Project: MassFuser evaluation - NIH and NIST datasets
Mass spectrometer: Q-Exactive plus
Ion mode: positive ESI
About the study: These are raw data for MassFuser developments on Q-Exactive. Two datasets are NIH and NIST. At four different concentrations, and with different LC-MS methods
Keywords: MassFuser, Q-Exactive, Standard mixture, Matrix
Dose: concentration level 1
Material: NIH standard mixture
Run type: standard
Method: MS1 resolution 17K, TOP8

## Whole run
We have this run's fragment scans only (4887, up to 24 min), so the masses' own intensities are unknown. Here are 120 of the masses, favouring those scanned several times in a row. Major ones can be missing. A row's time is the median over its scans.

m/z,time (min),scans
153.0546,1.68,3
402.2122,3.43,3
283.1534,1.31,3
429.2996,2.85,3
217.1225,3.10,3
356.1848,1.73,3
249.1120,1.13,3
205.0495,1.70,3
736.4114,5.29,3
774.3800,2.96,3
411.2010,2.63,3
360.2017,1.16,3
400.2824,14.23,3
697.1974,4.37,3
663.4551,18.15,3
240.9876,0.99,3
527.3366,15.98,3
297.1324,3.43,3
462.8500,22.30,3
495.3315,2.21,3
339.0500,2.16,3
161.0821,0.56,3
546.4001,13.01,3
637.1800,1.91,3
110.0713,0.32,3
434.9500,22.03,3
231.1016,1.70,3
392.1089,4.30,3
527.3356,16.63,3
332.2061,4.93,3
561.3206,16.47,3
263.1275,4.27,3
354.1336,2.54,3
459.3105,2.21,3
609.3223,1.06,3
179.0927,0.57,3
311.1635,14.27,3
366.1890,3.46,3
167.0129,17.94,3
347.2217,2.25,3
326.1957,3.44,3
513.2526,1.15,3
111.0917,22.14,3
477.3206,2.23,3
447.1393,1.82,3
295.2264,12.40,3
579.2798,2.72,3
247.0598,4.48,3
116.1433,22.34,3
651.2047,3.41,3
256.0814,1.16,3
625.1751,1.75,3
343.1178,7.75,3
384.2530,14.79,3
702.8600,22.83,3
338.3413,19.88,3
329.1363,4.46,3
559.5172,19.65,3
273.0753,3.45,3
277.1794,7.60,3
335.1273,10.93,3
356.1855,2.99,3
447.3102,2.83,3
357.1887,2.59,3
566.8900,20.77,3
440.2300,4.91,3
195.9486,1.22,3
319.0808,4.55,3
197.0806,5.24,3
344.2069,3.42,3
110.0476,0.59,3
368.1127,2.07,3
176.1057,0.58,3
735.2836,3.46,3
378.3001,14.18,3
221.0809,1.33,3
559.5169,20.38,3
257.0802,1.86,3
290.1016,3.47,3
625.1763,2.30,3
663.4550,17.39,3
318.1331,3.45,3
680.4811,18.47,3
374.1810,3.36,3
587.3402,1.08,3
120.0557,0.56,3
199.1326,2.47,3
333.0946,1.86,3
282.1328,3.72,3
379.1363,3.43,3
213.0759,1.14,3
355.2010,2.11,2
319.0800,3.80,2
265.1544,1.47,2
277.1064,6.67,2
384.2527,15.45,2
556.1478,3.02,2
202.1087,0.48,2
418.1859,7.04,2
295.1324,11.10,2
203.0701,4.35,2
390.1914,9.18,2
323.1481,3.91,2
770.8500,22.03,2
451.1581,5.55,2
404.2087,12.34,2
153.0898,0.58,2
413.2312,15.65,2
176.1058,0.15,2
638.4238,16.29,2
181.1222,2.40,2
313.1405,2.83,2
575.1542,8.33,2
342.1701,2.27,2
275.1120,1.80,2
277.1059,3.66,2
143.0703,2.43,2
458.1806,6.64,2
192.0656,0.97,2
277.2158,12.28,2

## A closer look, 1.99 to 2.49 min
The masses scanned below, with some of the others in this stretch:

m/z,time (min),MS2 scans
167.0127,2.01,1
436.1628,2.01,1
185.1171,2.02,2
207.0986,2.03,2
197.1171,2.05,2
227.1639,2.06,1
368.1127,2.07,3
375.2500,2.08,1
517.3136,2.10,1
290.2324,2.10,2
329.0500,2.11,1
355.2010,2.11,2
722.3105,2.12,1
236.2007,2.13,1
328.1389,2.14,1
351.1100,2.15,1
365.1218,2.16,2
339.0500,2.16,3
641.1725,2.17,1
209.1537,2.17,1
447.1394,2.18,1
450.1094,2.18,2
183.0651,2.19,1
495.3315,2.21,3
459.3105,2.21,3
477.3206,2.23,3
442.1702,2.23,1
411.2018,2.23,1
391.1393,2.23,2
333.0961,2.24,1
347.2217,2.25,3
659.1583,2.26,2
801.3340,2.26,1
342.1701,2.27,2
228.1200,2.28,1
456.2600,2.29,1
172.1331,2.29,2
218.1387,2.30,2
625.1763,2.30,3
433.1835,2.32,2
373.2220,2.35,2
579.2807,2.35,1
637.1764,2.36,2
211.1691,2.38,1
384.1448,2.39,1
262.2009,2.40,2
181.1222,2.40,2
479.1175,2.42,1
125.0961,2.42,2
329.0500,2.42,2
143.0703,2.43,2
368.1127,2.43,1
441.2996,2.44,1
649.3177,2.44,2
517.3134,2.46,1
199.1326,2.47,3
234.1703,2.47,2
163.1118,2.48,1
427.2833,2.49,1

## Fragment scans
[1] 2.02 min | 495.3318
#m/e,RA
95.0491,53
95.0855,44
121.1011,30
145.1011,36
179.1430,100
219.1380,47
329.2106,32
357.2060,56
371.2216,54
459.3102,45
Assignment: C28H46O7, [M+H]+, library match (level 2). SMILES CC(CC(O)C(C)(O)C1CCC2(O)C3=C(CCC12C)C1(C)CC(O)C(O)CC1C(=O)C3)C(C)(C)O Stereochemistry is not determined.
Assigned peaks:
- 459.3102 C28H43O5+ (2 H2O lost)
- 219.1380 C14H19O2+
- 179.1430 C12H19O+
- 145.1011 C11H13+
- 121.1011 C9H13+
- 95.0855 C7H11+
- 95.0491 C6H7O+

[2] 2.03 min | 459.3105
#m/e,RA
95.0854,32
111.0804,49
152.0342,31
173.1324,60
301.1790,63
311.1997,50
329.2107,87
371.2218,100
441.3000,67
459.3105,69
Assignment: Comes out with scan 1, and the two masses fit one molecule, C28H46O7, as [M+H]+ there and [M+H-2H2O]+ here. So this ion is probably C28H43O5+.
Assigned peaks:
- 459.3105 precursor
- 441.3000 C28H41O4+ (H2O lost)
- 371.2218 C23H31O4+ (C5H12O lost)
- 329.2107 C21H29O3+
- 311.1997 C21H27O2+
- 301.1790 C19H25O3+
- 173.1324 C13H17+
- 111.0804 C7H11O+
- 95.0854 C7H11+

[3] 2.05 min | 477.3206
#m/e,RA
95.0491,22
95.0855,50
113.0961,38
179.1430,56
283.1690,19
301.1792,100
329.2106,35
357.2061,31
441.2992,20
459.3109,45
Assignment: Elutes with scan 1, and together they fit one molecule, C28H46O7, as [M+H]+ there and [M+H-H2O]+ here. That would make the ion C28H45O6+.
Assigned peaks:
- 459.3109 C28H43O5+ (H2O lost)
- 441.2992 C28H41O4+ (2 H2O lost)
- 329.2106 C21H29O3+
- 301.1792 C19H25O3+
- 179.1430 C12H19O+
- 113.0961 C7H13O+
- 95.0855 C7H11+
- 95.0491 C6H7O+

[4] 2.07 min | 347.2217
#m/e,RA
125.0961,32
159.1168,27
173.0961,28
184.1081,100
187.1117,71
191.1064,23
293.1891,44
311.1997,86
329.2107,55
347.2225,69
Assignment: Ion formula C21H31O4+; adduct and structure open. (p = 1.00).
Assigned peaks:
- 347.2225 precursor
- 329.2107 C21H29O3+ (H2O lost)
- 311.1997 C21H27O2+ (2 H2O lost)
- 293.1891 C21H25O+ (3 H2O lost)
- 191.1064 C12H15O2+
- 187.1117 C13H15O+
- 173.0961 C12H13O+
- 159.1168 C12H15+
- 125.0961 C8H13O+
Structure candidates for C21H30O4 [M+H]+, most likely first:
- CC(=O)C1CCC2C3=CC(=O)C4CC(O)C(O)CC4(C)C3CCC12C 0.14
- CC(=O)C1CCC2C3CC(O)C4=CC(=O)CC(O)C4(C)C3CCC12C 0.07
- CC(=O)C1CCC2C3C(=O)C=C4CC(O)CCC4(C)C3C(O)CC12C 0.05
- other 0.74

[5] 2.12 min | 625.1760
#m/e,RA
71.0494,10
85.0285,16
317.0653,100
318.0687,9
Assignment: isorhamnetin-3-O-rutinoside, C28H32O16, [M+H]+, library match (level 2). SMILES COc1cc(-c2oc3cc(O)cc(O)c3c(=O)c2OC2OC(COC3OC(C)C(O)C(O)C3O)C(O)C(O)C2O)ccc1O A positional isomer or stereoisomer could give the same spectrum. Compound class: Phenylpropanoids and polyketides / Flavonoids.
Assigned peaks:
- 317.0653 C16H13O7+
- 85.0285 C4H5O2+
- 71.0494 C4H7O+

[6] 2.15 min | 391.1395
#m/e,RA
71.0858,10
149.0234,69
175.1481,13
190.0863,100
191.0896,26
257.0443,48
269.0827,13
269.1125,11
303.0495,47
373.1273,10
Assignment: Best ion formula, uncertain: C20H23O8+. The call may need more than this one scan. (p = 0.59).
Assigned peaks:
- 373.1273 C20H21O7+ (H2O lost)
- 303.0495 C15H11O7+ (C5H12O lost)
- 257.0443 C14H9O5+
- 175.1481 C13H19+
- 149.0234 C8H5O3+
- 71.0858 C5H11+

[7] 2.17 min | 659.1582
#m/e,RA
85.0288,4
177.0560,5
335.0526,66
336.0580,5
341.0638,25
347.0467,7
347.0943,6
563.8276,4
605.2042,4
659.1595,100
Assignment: Likely formula C29H32O16 ([M+Na]+, ion C29H32NaO16+). (p = 0.96).
Assigned peaks:
- 659.1595 precursor
- 347.0943 C12H20NaO10+
- 335.0526 C17H12NaO6+
- 85.0288 C4H5O2+

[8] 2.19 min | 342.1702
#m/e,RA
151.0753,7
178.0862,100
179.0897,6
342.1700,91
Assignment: Ion formula C20H24NO4+; adduct and structure open. (p = 1.00). Likely class: Protoberberine alkaloids and derivatives.
Assigned peaks:
- 342.1700 precursor
- 178.0862 C10H12NO2+
- 151.0753 C9H11O2+

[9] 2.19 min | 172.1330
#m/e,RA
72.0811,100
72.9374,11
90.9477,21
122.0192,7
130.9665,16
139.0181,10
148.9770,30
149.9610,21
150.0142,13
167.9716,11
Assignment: Best ion formula, uncertain: C9H18NO2+. Much of the strong signal is not assigned to this ion.

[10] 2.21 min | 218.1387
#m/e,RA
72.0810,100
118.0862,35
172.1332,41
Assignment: Ion formula C10H20NO4+; adduct and structure open. (p = 1.00). Likely class: Carboxylic acids and derivatives.
Assigned peaks:
- 172.1332 C9H18NO2+ (CH2O2 lost)
- 118.0862 C5H12NO2+
- 72.0810 C4H10N+

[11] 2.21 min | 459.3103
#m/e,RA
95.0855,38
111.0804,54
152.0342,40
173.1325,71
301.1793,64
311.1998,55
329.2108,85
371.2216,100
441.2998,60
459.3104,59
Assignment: Appears at about the same time as scan 1, and together they fit one molecule, C28H46O7, as [M+H]+ there and [M+H-2H2O]+ here. That would make the ion C28H43O5+.
Assigned peaks:
- 459.3104 precursor
- 441.2998 C28H41O4+ (H2O lost)
- 371.2216 C23H31O4+ (C5H12O lost)
- 329.2108 C21H29O3+
- 311.1998 C21H27O2+
- 301.1793 C19H25O3+
- 173.1325 C13H17+
- 111.0804 C7H11O+
- 95.0855 C7H11+

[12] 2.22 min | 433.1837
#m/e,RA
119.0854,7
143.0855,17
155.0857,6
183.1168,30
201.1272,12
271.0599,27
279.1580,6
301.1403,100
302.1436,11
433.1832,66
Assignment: Likely formula C21H30O8 ([M+Na]+, ion C21H30NaO8+). (p = 0.97). Likely class: Prenol lipids.
Assigned peaks:
- 433.1832 precursor
- 301.1403 C16H22NaO4+
- 201.1272 C14H17O+
- 183.1168 C14H15+
- 155.0857 C12H11+
- 143.0855 C11H11+
- 119.0854 C9H11+

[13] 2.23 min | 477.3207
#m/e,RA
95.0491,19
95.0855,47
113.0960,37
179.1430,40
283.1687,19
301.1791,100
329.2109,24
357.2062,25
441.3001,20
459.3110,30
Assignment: This mass peaks at the same time as that of scan 1, and together they fit one molecule, C28H46O7, as [M+H]+ there and [M+H-H2O]+ here. So this ion is probably C28H45O6+.
Assigned peaks:
- 459.3110 C28H43O5+ (H2O lost)
- 441.3001 C28H41O4+ (2 H2O lost)
- 329.2109 C21H29O3+
- 301.1791 C19H25O3+
- 179.1430 C12H19O+
- 113.0960 C7H13O+
- 95.0855 C7H11+
- 95.0491 C6H7O+

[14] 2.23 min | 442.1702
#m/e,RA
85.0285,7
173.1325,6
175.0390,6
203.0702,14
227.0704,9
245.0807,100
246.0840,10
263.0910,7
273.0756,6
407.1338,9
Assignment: Level 3: C20H24O10 | [M+NH4]+ | Praeroside II or isomer | CC1(C)Oc2ccc3ccc(=O)oc3c2C(O)C1OC1OC(CO)C(O)C(O)C1O.
Assigned peaks:
- 263.0910 C14H15O5+
- 245.0807 C14H13O4+
- 227.0704 C14H11O3+
- 203.0702 C12H11O3+
- 85.0285 C4H5O2+

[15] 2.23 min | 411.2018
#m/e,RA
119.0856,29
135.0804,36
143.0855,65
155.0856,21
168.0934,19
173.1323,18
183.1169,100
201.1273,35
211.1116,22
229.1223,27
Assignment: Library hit: C=CC1(C)CC(OC(=O)C(=C)C(O)CO)C(C(=C)C(=O)OC)C(O)C1C(=C)CO; C21H30O8; [M+H]+. No standard was run, so an isomer is possible. Compound class: Lipids and lipid-like molecules > Prenol lipids.
Assigned peaks:
- 229.1223 C15H17O2+
- 211.1116 C15H15O+
- 201.1273 C14H17O+
- 183.1169 C14H15+
- 173.1323 C13H17+
- 168.0934 C13H12+•
- 155.0856 C12H11+
- 143.0855 C11H11+
- 135.0804 C9H11O+
- 119.0856 C9H11+

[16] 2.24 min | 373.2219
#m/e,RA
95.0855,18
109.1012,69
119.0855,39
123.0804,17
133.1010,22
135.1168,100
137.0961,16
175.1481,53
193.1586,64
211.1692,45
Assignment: Likely formula C19H32O7 ([M+H]+, ion C19H33O7+). (p = 0.98). Likely class: Fatty Acyls.
Assigned peaks:
- 211.1692 C13H23O2+
- 193.1586 C13H21O+
- 175.1481 C13H19+
- 137.0961 C9H13O+
- 135.1168 C10H15+
- 133.1010 C10H13+
- 123.0804 C8H11O+
- 119.0855 C9H11+
- 109.1012 C8H13+
- 95.0855 C7H11+
Structure candidates for C19H32O7 [M+H]+, most likely first:
- CC1=CC(=O)CC(C)(C)C1CCC(C)OC1OC(CO)C(O)C(O)C1O 0.12
- other 0.88

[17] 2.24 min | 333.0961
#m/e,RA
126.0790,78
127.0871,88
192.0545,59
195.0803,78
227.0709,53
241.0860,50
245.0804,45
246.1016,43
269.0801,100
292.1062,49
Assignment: Ion formula C17H17O7+; adduct and structure open. (p = 0.93).
Assigned peaks:
- 269.0801 C16H13O4+ (CH2O2 + H2O lost)
- 245.0804 C14H13O4+ (C3H4O3 lost)
- 241.0860 C15H13O3+ (C2H4O4 lost)
- 227.0709 C14H11O3+
- 195.0803 C14H11O+

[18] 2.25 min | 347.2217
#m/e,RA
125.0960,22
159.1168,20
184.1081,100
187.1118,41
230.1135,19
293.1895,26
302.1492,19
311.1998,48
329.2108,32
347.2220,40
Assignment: Mass differences fit H2O to 329.2108, 2 H2O to 311.1998, 3 H2O to 293.1895. Small ions: 159.1168 C12H15+.

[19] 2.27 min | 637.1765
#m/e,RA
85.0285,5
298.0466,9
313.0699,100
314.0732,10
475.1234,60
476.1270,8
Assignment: [M+H]+ of Germanasim E (C29H32O16); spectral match. COc1c2c(cc3occ(-c4ccc(OC5OC(COC6OC(CO)C(O)C(O)C6O)C(O)C(O)C5O)cc4)c(=O)c13)OCO2 No standard was run, so an isomer is possible.
Assigned peaks:
- 475.1234 C23H23O11+
- 313.0699 C17H13O6+

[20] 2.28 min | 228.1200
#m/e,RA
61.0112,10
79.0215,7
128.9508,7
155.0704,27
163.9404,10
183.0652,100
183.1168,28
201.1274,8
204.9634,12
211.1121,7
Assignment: Unknown.

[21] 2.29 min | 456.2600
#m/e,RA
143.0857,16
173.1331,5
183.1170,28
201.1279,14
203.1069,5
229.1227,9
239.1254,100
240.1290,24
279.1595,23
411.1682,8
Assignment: Small ions: 173.1331 C13H17+, 143.0857 C11H11+.

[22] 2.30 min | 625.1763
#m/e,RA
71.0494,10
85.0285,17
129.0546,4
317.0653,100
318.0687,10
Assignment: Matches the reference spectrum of isorhamnetin-3-O-rutinoside. Formula C28H32O16, ion [M+H]+, structure COc1cc(-c2oc3cc(O)cc(O)c3c(=O)c2OC2OC(COC3OC(C)C(O)C(O)C3O)C(O)C(O)C2O)ccc1O. Stereochemistry is not determined. Compound class: Phenylpropanoids and polyketides > Flavonoids.
Assigned peaks:
- 317.0653 C16H13O7+
- 129.0546 C6H9O3+
- 85.0285 C4H5O2+
- 71.0494 C4H7O+

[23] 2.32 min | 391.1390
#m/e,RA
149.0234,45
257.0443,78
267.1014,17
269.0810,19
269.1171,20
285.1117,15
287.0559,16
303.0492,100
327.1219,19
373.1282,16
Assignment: Formula C20H22O8 ([M+H]+), rings plus double bonds: 10. No structure assigned.
Assigned peaks:
- 373.1282 C20H21O7+ (H2O lost)
- 327.1219 C19H19O5+ (CH2O2 + H2O lost)
- 303.0492 C15H11O7+ (C5H12O lost)
- 287.0559 C15H11O6+
- 285.1117 C17H17O4+
- 269.1171 C17H17O3+
- 269.0810 C16H13O4+
- 267.1014 C17H15O3+
- 257.0443 C14H9O5+
- 149.0234 C8H5O3+

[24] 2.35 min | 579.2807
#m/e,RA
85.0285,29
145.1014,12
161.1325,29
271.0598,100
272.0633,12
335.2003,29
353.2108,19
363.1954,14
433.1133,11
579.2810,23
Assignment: [M+H]+ of C30H42O11; probably Hellebrigenin glucoside, CC12CCC3C(CCC4(O)CC(OC5OC(CO)C(O)C(O)C5O)CCC34C=O)C1(O)CCC2c1ccc(=O)oc1 or a near isomer. (p = 0.75). Likely class: Steroids and steroid derivatives.
Assigned peaks:
- 579.2810 precursor
- 353.2108 C23H29O3+
- 335.2003 C23H27O2+
- 271.0598 C15H11O5+
- 161.1325 C12H17+
- 145.1014 C11H13+
- 85.0285 C4H5O2+
Structure candidates for C30H42O11 [M+H]+, most likely first:
- Hellebrigenin glucoside, CC12CCC3C(CCC4(O)CC(OC5OC(CO)C(O)C(O)C5O)CCC34C=O)C1(O)CCC2c1ccc(=O)oc1 0.17
- CC12CCC3C(CCC4CC(OC5OC(CO)C(O)C(O)C5O)CCC43C=O)C1(O)CC(O)C2c1ccc(=O)oc1 0.04
- other 0.79

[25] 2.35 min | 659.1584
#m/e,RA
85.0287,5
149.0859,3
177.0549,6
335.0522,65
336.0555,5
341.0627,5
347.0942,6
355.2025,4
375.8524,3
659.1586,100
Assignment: Likely formula C29H32O16 ([M+Na]+, ion C29H32NaO16+). (p = 0.98).
Assigned peaks:
- 659.1586 precursor
- 347.0942 C12H20NaO10+
- 341.0627 C16H14NaO7+
- 335.0522 C17H12NaO6+
- 177.0549 C10H9O3+
- 85.0287 C4H5O2+

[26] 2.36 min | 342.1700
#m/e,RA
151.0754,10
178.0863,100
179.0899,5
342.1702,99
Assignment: Ion formula C20H24NO4+; adduct and structure open. (p = 1.00). Likely class: Protoberberine alkaloids and derivatives.
Assigned peaks:
- 342.1702 precursor
- 178.0863 C10H12NO2+
- 151.0754 C9H11O2+

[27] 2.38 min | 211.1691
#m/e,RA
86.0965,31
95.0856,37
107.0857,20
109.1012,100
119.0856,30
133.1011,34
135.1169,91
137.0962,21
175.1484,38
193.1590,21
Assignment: Mass differences fit H2O to 193.1590, 2 H2O to 175.1484. Small ions: 137.0962 C9H13O+, 135.1169 C10H15+, 109.1012 C8H13+, 107.0857 C8H11+, 95.0856 C7H11+.

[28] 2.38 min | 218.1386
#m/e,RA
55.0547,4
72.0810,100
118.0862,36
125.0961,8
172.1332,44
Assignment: Ion formula C10H20NO4+; adduct and structure open. (p = 1.00).
Assigned peaks:
- 172.1332 C9H18NO2+ (CH2O2 lost)
- 125.0961 C8H13O+ (C2H7NO3 lost)
- 118.0862 C5H12NO2+
- 72.0810 C4H10N+
- 55.0547 C4H7+

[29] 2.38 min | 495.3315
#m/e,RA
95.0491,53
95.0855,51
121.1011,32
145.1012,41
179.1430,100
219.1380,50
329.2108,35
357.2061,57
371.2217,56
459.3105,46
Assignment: [M+H]+ of C28H46O7; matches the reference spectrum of CC(CC(O)C(C)(O)C1CCC2(O)C3=C(CCC12C)C1(C)CC(O)C(O)CC1C(=O)C3)C(C)(C)O.
Assigned peaks:
- 459.3105 C28H43O5+ (2 H2O lost)
- 219.1380 C14H19O2+
- 179.1430 C12H19O+
- 145.1012 C11H13+
- 121.1011 C9H13+
- 95.0855 C7H11+
- 95.0491 C6H7O+

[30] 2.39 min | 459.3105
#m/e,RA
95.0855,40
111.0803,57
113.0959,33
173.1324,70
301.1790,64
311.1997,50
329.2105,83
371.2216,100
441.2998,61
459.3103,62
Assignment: This mass peaks at the same time as that of scan 1, and the two masses fit one molecule, C28H46O7, as [M+H]+ there and [M+H-2H2O]+ here. So this ion is probably C28H43O5+.
Assigned peaks:
- 459.3103 precursor
- 441.2998 C28H41O4+ (H2O lost)
- 371.2216 C23H31O4+ (C5H12O lost)
- 329.2105 C21H29O3+
- 311.1997 C21H27O2+
- 301.1790 C19H25O3+
- 173.1324 C13H17+
- 113.0959 C7H13O+
- 111.0803 C7H11O+
- 95.0855 C7H11+

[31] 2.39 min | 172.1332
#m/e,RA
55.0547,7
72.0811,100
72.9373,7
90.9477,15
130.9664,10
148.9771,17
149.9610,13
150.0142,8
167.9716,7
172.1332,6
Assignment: Best ion formula, uncertain: C9H18NO2+. (p = 0.87).
Assigned peaks:
- 172.1332 precursor
- 72.0811 C4H10N+
- 55.0547 C4H7+

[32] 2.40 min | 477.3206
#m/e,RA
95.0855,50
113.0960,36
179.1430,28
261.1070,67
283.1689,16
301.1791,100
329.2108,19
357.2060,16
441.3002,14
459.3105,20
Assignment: This mass peaks at the same time as that of scan 1, and the two masses fit one molecule, C28H46O7, as [M+H]+ there and [M+H-H2O]+ here. Going by this scan only: Tentatively Makisteron-A, CC(CC(O)C(C)(O)C1CCC2(O)C3=CC(=O)C4CC(O)C(O)CC4(C)C3CCC12C)C(C)(C)O (C28H46O7, [M+H-H2O]+). (p = 0.55). Likely class: Steroids and steroid derivatives.
Assigned peaks:
- 459.3105 C28H43O5+ (H2O lost)
- 441.3002 C28H41O4+ (2 H2O lost)
- 329.2108 C21H29O3+
- 301.1791 C19H25O3+
- 179.1430 C12H19O+
- 113.0960 C7H13O+
- 95.0855 C7H11+
Structure candidates, most likely first:
- Makisteron-A, CC(CC(O)C(C)(O)C1CCC2(O)C3=CC(=O)C4CC(O)C(O)CC4(C)C3CCC12C)C(C)(C)O as [M+H-H2O]+ 0.55
- CC(C)C(C)C1OC1C(C)(O)C1CCC2(O)C3=CC(=O)C4CC(O)C(O)CC4(C)C3CCC12C as [M+H]+ 0.14
- makisterone B, CC(CO)C(C)CC(O)C(C)(O)C1CCC2(O)C3=CC(=O)C4CC(O)C(O)CC4(C)C3CCC12C as [M+H-H2O]+ 0.06
- Panuosterone, CC(C)C(C)(O)CC(O)C(C)(O)C1CCC2(O)C3=CC(=O)C4CC(O)C(O)CC4(C)C3CCC12C as [M+H-H2O]+ 0.04
- other 0.21

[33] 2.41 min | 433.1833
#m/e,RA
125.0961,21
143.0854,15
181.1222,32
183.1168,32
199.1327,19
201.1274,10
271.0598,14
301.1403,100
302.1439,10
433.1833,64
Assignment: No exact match. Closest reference: a known compound, C=CC1(C)CC(OC(=O)C(=CCOC(C)=O)CO)C(C(=C)C(=O)OC)C(O)C1C(=C)CO ([M+Na]+ 475.1939), shifted by -42.0106 (-C2H2O). That gives C21H30O8 ([M+Na]+). The formula is firmer than the structure.
Assigned peaks:
- 433.1833 precursor
- 301.1403 C16H22NaO4+
- 201.1274 C14H17O+
- 183.1168 C14H15+
- 143.0854 C11H11+

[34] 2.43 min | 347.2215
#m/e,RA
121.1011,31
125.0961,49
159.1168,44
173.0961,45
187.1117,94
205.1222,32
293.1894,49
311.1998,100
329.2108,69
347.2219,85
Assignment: Ion formula C21H31O4+; adduct and structure open. (p = 1.00).
Assigned peaks:
- 347.2219 precursor
- 329.2108 C21H29O3+ (H2O lost)
- 311.1998 C21H27O2+ (2 H2O lost)
- 293.1894 C21H25O+ (3 H2O lost)
- 205.1222 C13H17O2+
- 187.1117 C13H15O+
- 173.0961 C12H13O+
- 159.1168 C12H15+
- 125.0961 C8H13O+
- 121.1011 C9H13+

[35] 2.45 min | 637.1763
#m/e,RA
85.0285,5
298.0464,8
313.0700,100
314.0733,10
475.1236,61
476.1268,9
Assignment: Level 2: Germanasim E | C29H32O16 | [M+H]+ | COc1c2c(cc3occ(-c4ccc(OC5OC(COC6OC(CO)C(O)C(O)C6O)C(O)C(O)C5O)cc4)c(=O)c13)OCO2 No standard was run, so an isomer is possible. Belongs to Isoflavonoids.
Assigned peaks:
- 475.1236 C23H23O11+
- 313.0700 C17H13O6+

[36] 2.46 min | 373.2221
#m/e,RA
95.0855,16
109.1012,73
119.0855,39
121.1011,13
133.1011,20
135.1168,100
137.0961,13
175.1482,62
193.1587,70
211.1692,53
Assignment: Likely formula C19H32O7 ([M+H]+, ion C19H33O7+). (p = 0.98).
Assigned peaks:
- 211.1692 C13H23O2+
- 193.1587 C13H21O+
- 175.1482 C13H19+
- 137.0961 C9H13O+
- 135.1168 C10H15+
- 133.1011 C10H13+
- 121.1011 C9H13+
- 119.0855 C9H11+
- 109.1012 C8H13+
- 95.0855 C7H11+
Structure candidates for C19H32O7 [M+H]+, most likely first:
- CC1=CC(=O)CC(C)(C)C1CCC(C)OC1OC(CO)C(O)C(O)C1O 0.12
- other 0.88

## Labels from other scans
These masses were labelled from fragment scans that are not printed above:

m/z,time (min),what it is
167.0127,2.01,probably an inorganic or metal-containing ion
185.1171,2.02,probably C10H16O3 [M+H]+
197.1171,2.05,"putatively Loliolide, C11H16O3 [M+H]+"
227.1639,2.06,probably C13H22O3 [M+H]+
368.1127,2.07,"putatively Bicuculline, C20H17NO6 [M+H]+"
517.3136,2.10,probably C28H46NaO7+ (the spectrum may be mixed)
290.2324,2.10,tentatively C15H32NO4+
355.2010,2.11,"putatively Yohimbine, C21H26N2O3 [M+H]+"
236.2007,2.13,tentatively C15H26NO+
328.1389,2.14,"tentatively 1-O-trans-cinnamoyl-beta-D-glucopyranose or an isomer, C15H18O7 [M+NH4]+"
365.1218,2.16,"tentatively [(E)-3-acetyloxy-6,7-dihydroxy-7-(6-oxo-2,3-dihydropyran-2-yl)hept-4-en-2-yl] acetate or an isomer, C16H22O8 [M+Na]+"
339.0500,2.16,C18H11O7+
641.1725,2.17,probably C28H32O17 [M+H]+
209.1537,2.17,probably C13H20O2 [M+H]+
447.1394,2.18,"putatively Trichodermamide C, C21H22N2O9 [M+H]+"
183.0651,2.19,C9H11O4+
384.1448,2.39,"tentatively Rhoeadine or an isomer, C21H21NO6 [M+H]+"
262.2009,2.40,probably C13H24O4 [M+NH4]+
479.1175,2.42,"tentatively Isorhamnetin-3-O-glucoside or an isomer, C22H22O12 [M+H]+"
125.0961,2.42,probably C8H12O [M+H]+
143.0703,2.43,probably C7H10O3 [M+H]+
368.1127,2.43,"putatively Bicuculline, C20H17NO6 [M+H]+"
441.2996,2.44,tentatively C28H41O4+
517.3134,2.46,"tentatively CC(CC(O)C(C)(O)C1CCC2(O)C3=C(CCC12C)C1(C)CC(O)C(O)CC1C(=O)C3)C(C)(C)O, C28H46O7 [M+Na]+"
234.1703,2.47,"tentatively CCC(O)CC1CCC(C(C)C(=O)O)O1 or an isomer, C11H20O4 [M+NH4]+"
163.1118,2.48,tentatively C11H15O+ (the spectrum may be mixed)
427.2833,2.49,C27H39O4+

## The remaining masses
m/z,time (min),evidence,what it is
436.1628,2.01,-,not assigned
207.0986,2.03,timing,probably [M+Na]+ of the molecule that gives 185.1171 (C10H16O3)
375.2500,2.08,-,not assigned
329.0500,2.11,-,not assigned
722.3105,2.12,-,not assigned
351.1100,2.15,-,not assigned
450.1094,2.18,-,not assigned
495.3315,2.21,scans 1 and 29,"putatively CC(CC(O)C(C)(O)C1CCC2(O)C3=C(CCC12C)C1(C)CC(O)C(O)CC1C(=O)C3)C(C)(C)O, C28H46O7 [M+H]+"
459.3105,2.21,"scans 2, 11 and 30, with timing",probably [M+H-2H2O]+ of the molecule that gives 495.3315 (C28H46O7)
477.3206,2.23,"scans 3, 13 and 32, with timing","tentatively Makisteron-A, C28H46O7 [M+H-H2O]+, though it may just be [M+H-H2O]+ of the molecule that gives 495.3315 (C28H46O7)"
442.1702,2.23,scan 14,"tentatively Praeroside II or an isomer, C20H24O10 [M+NH4]+"
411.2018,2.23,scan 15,"putatively C=CC1(C)CC(OC(=O)C(=C)C(O)CO)C(C(=C)C(=O)OC)C(O)C1C(=C)CO, C21H30O8 [M+H]+"
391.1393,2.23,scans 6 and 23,probably C20H22O8 [M+H]+
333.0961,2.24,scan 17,C17H17O7+
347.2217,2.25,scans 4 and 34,C21H31O4+
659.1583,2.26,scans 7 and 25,probably C29H32O16 [M+Na]+
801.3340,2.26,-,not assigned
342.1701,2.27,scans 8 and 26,C20H24NO4+
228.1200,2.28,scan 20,not assigned
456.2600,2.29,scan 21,not assigned
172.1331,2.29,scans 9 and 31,tentatively C9H18NO2+ (the spectrum may be mixed)
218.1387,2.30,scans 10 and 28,C10H20NO4+
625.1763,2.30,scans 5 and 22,"putatively isorhamnetin-3-O-rutinoside or an isomer, C28H32O16 [M+H]+"
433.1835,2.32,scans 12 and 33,probably C21H30O8 [M+Na]+
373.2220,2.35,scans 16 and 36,probably C19H32O7 [M+H]+
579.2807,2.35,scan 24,"likely Hellebrigenin glucoside or an isomer, C30H42O11 [M+H]+"
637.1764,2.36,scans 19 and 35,"putatively Germanasim E or an isomer, C29H32O16 [M+H]+"
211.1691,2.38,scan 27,not assigned
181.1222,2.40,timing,probably [M+H-2H2O]+ of the molecule that gives 234.1703 (tentatively CCC(O)CC1CCC(C(C)C(=O)O)O1 or an isomer)
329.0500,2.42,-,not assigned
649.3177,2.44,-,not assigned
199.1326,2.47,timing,probably [M+H-H2O]+ of the molecule that gives 234.1703 (tentatively CCC(O)CC1CCC(C(C)C(=O)O)O1 or an isomer)

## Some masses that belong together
- At 2.02 min, 2 masses probably come from one molecule, C10H16O3: 185.1171 [M+H]+ and 207.0986 [M+Na]+.
- At 2.21 min, 2 masses probably come from one molecule, putatively CC(CC(O)C(C)(O)C1CCC2(O)C3=C(CCC12C)C1(C)CC(O)C(O)CC1C(=O)C3)C(C)(C)O (C28H46O7): 495.3315 [M+H]+ and 459.3105 [M+H-2H2O]+.
- At 2.47 min, 3 masses probably come from one molecule, tentatively CCC(O)CC1CCC(C(C)C(=O)O)O1 or an isomer (C11H20O4): 234.1703 [M+NH4]+, 199.1326 [M+H-H2O]+ and 181.1222 [M+H-2H2O]+.